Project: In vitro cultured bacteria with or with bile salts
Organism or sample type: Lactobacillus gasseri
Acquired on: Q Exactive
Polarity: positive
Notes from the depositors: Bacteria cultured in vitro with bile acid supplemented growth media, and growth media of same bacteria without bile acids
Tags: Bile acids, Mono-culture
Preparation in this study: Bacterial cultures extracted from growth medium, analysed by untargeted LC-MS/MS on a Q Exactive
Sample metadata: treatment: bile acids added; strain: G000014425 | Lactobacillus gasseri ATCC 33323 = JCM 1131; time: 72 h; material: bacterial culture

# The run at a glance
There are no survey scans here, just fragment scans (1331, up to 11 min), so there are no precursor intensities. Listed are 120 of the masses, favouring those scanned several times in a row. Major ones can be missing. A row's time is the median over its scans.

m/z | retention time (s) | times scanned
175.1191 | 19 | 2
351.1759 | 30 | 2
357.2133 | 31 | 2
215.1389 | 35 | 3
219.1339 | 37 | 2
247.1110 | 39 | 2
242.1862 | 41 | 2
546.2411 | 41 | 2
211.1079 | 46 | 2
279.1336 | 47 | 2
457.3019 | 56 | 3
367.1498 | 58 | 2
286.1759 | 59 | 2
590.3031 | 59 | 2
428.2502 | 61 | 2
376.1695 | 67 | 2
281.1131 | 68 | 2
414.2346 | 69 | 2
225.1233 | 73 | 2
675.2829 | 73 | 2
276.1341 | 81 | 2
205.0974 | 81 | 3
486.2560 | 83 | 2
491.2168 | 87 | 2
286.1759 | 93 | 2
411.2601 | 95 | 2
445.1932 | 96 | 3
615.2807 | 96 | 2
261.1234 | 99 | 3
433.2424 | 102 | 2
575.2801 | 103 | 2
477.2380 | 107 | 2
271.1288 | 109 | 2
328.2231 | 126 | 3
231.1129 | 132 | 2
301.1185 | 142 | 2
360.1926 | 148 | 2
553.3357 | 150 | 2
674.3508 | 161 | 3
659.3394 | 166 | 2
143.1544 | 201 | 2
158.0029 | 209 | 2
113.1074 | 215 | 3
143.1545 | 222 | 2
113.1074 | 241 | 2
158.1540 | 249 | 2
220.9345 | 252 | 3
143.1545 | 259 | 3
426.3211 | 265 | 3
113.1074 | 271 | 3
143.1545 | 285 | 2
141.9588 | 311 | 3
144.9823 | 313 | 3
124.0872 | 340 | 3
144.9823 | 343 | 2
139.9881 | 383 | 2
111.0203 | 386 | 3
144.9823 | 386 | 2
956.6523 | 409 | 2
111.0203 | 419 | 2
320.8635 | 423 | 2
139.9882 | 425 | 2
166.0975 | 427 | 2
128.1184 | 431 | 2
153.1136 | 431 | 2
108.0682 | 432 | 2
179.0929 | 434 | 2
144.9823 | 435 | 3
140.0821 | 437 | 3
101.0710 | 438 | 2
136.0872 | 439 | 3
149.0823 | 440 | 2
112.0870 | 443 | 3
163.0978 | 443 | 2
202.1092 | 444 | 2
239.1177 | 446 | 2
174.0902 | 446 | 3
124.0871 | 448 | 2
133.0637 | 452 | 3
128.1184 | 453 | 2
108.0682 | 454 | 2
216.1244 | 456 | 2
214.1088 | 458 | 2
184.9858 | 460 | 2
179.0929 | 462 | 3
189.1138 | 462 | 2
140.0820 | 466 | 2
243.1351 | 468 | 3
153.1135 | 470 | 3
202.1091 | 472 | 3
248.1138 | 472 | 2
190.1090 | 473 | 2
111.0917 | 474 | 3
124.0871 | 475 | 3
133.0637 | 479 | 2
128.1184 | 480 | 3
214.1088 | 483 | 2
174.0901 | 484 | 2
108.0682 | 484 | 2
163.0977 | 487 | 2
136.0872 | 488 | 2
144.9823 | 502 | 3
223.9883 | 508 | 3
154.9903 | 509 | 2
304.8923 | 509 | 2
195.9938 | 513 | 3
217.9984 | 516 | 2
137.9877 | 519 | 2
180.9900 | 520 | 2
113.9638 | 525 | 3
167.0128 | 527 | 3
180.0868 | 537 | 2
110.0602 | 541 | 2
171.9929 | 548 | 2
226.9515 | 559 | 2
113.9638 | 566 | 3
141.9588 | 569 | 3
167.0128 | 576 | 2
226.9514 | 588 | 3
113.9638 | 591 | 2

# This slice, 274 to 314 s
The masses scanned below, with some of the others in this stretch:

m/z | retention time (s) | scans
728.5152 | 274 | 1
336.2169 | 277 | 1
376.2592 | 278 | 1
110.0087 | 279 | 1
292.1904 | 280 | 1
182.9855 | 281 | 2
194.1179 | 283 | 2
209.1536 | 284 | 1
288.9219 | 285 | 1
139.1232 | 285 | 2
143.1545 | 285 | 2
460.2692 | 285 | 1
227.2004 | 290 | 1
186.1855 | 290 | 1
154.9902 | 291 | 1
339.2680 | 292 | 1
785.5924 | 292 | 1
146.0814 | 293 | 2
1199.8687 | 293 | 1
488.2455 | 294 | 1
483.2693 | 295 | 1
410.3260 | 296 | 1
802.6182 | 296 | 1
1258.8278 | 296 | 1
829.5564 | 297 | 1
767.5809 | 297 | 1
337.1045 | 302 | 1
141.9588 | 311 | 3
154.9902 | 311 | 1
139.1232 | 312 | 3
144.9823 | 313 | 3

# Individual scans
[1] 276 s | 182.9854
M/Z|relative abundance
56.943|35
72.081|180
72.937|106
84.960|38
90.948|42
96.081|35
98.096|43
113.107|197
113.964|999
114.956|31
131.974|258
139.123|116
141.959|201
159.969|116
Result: Reads as inorganic or metal-containing ion.

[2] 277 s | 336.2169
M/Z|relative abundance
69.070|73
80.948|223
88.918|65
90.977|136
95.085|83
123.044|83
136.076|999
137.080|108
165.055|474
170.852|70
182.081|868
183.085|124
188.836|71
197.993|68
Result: Likely C10:0 N-Acyl Tyrosine, CCCCCCCCCC(=O)NC(Cc1ccc(O)cc1)C(=O)O (C19H29NO4, [M+H]+). Class: Carboxylic acids and derivatives.
Peak formulas, by exact mass: m/z 69.070 C5H9+; m/z 95.085 C7H11+; m/z 123.044 C7H7O2+; m/z 136.076 C8H10NO+ tyrosine immonium; m/z 165.055 C9H9O3+ (*C(Cc1ccc(O)cc1)C(=O)O); m/z 182.081 C9H12NO3+ (*NC(Cc1ccc(O)cc1)C(=O)O)
Possible structures for C19H29NO4 [M+H]+ (probability): C10:0 N-Acyl Tyrosine, CCCCCCCCCC(=O)NC(Cc1ccc(O)cc1)C(=O)O 0.74; other 0.26

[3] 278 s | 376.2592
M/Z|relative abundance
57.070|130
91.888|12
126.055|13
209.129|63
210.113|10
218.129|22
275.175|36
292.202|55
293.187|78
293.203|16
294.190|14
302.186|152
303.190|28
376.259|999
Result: Likely CC(C)(C)C(=O)Nc1cc(NC(=O)C(C)(C)C)cc(NC(=O)C(C)(C)C)c1 (C21H33N3O3, [M+H]+).
Peak formulas, by exact mass: m/z 57.070 C4H9+ (*C(C)(C)C); m/z 126.055 C6H8NO2+; m/z 209.129 C11H17N2O2+; m/z 210.113 C11H16NO3+; m/z 218.129 C12H16N3O+; m/z 275.175 C16H23N2O2+ (*c1cc(NC(=O)C(C)(C)C)cc(NC(=O)C(C)(C)C)c1); m/z 292.202 C16H26N3O2+ (*Nc1cc(NC(=O)C(C)(C)C)cc(NC(=O)C(C)(C)C)c1); m/z 293.187 C16H25N2O3+ loss of C5H9N; m/z 302.186 C17H24N3O2+ loss of C4H10O; m/z 376.259 C21H34N3O3+ (precursor)
Possible structures for C21H33N3O3 [M+H]+ (probability): CC(C)(C)C(=O)Nc1cc(NC(=O)C(C)(C)C)cc(NC(=O)C(C)(C)C)c1 0.74; other 0.26

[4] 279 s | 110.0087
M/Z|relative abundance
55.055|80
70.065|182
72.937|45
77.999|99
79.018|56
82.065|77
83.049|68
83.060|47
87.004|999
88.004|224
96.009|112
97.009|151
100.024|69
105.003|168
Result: Reads as magnesium adduct ion (MgC3H4NO2+).

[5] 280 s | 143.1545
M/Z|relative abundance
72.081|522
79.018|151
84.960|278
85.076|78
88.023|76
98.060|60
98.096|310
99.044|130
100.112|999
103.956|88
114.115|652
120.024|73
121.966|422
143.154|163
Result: Tentative composition C8H19N2+.
Peak formulas, by exact mass: m/z 72.081 C4H10N+ loss of C4H9N; m/z 85.076 C4H9N2+ loss of C4H10; m/z 98.096 C6H12N+ loss of C2H7N; m/z 100.112 C6H14N+ loss of C2H5N; m/z 143.154 C8H19N2+ (precursor)

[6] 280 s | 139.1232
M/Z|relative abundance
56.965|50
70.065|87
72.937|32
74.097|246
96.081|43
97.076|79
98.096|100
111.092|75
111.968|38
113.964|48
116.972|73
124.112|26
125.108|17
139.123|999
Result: Tentative composition C8H15N2+. This scan alone may not settle the call.
Peak formulas, by exact mass: m/z 70.065 C4H8N+ loss of C4H7N; m/z 74.097 C4H12N+ loss of C4H3N; m/z 96.081 C6H10N+ loss of C2H5N; m/z 97.076 C5H9N2+ loss of C3H6; m/z 98.096 C6H12N+ loss of C2H3N; m/z 111.092 C6H11N2+ loss of C2H4; m/z 125.108 C7H13N2+ loss of CH2; m/z 139.123 C8H15N2+ (precursor)

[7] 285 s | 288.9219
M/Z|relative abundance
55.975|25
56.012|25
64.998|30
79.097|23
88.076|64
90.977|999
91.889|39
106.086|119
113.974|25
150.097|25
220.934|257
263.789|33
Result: Reads as inorganic or metal-containing ion.

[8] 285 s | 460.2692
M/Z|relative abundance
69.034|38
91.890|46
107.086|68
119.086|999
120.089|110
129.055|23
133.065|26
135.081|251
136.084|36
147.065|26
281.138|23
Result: Tentative composition C26H38NO6+. This scan alone may not settle the call.
Peak formulas, by exact mass: m/z 107.086 C8H11+; m/z 119.086 C9H11+; m/z 135.081 C9H11O+

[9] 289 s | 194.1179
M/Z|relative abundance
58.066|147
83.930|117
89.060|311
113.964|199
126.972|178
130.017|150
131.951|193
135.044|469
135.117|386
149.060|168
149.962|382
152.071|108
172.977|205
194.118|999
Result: Composition C11H16NO2+; not identified further. This scan alone may not settle the call.

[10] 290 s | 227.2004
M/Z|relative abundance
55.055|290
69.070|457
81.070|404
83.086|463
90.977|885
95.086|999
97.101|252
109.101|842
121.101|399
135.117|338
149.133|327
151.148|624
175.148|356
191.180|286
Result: Mass differences fit 2 H2O to 191.180. Low-mass fragments fit 151.148 C11H19+, 109.101 C8H13+, 97.101 C7H13+, 95.086 C7H11+, 83.086 C6H11+, 81.070 C6H9+, 69.070 C5H9+, 55.055 C4H7+.

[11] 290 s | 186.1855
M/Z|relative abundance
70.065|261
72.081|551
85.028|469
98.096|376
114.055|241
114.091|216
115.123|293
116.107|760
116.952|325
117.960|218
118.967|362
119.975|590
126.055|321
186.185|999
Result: C11H24NO+; most likely C11H23NO as [M+H]+. No structure assigned.

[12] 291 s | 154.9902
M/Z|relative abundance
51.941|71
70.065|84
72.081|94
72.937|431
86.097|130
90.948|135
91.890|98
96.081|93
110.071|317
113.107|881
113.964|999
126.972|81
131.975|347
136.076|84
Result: Reads as inorganic or metal-containing ion.

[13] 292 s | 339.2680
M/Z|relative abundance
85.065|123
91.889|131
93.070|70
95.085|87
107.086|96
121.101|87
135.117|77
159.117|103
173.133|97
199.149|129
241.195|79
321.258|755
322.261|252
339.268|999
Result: Tentative composition C24H35O+.
Peak formulas, by exact mass: m/z 85.065 C5H9O+; m/z 93.070 C7H9+; m/z 95.085 C7H11+; m/z 107.086 C8H11+; m/z 121.101 C9H13+; m/z 135.117 C10H15+; m/z 159.117 C12H15+; m/z 173.133 C13H17+; m/z 199.149 C15H19+; m/z 241.195 C18H25+ loss of C6H10O; m/z 321.258 C24H33+ loss of H2O; m/z 339.268 C24H35O+ (precursor)

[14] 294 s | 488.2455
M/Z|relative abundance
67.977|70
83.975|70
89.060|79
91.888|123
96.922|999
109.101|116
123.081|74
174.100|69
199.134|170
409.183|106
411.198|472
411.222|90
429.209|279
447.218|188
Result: Low-mass fragments fit 123.081 C8H11O+, 109.101 C8H13+, 89.060 C4H9O2+.

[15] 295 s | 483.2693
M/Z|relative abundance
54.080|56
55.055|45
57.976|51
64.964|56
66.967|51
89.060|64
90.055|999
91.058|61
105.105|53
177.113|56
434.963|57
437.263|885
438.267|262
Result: Mass differences fit CH2O2 to 437.263. Formula candidates: C24H39N2O8+ 0.81. The first would be C24H38N2O8 as [M+H]+. Under C24H39N2O8+: fragments: 437.263 C23H37N2O6+, 177.113 C8H17O4+, 90.055 C3H8NO2+, 89.060 C4H9O2+, 55.055 C4H7+.

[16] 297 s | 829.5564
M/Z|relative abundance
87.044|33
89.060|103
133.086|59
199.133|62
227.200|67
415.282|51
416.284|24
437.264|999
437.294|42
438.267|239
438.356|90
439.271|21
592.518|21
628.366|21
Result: Low-mass fragments fit 133.086 C6H13O3+, 89.060 C4H9O2+.

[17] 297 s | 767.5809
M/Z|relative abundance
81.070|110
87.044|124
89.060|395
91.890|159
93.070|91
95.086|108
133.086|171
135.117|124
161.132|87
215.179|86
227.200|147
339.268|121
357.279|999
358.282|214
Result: Tentative composition C48H79O7+.
Peak formulas, by exact mass: m/z 81.070 C6H9+; m/z 87.044 C4H7O2+; m/z 93.070 C7H9+; m/z 95.086 C7H11+; m/z 135.117 C10H15+; m/z 161.132 C12H17+; m/z 215.179 C16H23+; m/z 227.200 C14H27O2+; m/z 339.268 C24H35O+; m/z 357.279 C24H37O2+

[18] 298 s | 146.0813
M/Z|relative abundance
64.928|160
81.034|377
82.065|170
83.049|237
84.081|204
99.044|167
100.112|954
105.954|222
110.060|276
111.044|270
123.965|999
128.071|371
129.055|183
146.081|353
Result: Tentative composition C6H12NO3+.
Peak formulas, by exact mass: m/z 81.034 C5H5O+; m/z 82.065 C5H8N+ loss of CH2O2 + H2O; m/z 83.049 C5H7O+ loss of CH5NO2; m/z 84.081 C5H10N+ loss of CH2O3; m/z 99.044 C5H7O2+ loss of CH5NO; m/z 110.060 C6H8NO+ loss of 2 H2O; m/z 111.044 C6H7O2+ loss of H2O + NH3; m/z 128.071 C6H10NO2+ loss of H2O; m/z 129.055 C6H9O3+ loss of NH3; m/z 146.081 C6H12NO3+ (precursor)

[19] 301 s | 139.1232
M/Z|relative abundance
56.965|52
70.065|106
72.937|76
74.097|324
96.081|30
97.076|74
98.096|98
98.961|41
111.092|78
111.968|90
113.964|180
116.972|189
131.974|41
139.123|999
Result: Tentative composition C8H15N2+. This scan alone may not settle the call.
Peak formulas, by exact mass: m/z 70.065 C4H8N+ loss of C4H7N; m/z 74.097 C4H12N+ loss of C4H3N; m/z 96.081 C6H10N+ loss of C2H5N; m/z 97.076 C5H9N2+ loss of C3H6; m/z 98.096 C6H12N+ loss of C2H3N; m/z 111.092 C6H11N2+ loss of C2H4; m/z 139.123 C8H15N2+ (precursor)

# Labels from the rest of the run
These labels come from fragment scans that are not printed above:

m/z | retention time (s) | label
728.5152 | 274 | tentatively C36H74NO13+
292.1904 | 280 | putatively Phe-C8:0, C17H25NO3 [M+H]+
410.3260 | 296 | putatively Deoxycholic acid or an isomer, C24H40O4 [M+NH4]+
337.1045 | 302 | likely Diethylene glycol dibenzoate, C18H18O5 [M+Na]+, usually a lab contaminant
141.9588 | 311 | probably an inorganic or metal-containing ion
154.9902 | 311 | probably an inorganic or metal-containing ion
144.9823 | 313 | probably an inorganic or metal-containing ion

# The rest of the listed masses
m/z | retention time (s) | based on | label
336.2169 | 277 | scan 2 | likely C10:0 N-Acyl Tyrosine, C19H29NO4 [M+H]+
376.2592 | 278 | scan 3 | likely CC(C)(C)C(=O)Nc1cc(NC(=O)C(C)(C)C)cc(NC(=O)C(C)(C)C)c1, C21H33N3O3 [M+H]+, usually a lab contaminant
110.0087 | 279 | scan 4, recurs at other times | probably a magnesium adduct ion (perhaps background, or a peak's tail)
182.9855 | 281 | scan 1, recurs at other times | probably an inorganic or metal-containing ion (perhaps background, or a peak's tail)
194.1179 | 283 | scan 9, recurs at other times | probably C11H16NO2+ (perhaps background, or a peak's tail)
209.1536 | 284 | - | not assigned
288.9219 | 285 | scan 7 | probably an inorganic or metal-containing ion
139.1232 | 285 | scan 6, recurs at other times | tentatively C8H15N2+ (perhaps background, or a peak's tail)
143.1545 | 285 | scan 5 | tentatively C8H19N2+
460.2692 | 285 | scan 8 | tentatively C26H38NO6+
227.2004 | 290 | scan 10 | not assigned
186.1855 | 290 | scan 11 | probably C11H23NO [M+H]+
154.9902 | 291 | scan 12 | probably an inorganic or metal-containing ion
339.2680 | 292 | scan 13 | tentatively C24H35O+
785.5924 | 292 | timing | probably [2M+H]+ of the molecule that gives 410.3260 (putatively Deoxycholic acid or an isomer)
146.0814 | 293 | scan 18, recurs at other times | tentatively C6H12NO3+ (perhaps background, or a peak's tail)
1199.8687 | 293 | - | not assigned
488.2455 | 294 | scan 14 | not assigned
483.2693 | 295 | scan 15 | not assigned
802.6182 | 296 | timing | probably [2M+NH4]+ of the molecule that gives 410.3260 (putatively Deoxycholic acid or an isomer)
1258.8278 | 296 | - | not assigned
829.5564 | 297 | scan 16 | not assigned
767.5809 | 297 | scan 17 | tentatively C48H79O7+
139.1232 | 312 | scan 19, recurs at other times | tentatively C8H15N2+ (perhaps background, or a peak's tail)

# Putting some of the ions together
- At 296 s, 3 masses probably come from one molecule, putatively Deoxycholic acid or an isomer (C24H40O4): 410.3260 [M+NH4]+, 785.5924 [2M+H]+ and 802.6182 [2M+NH4]+.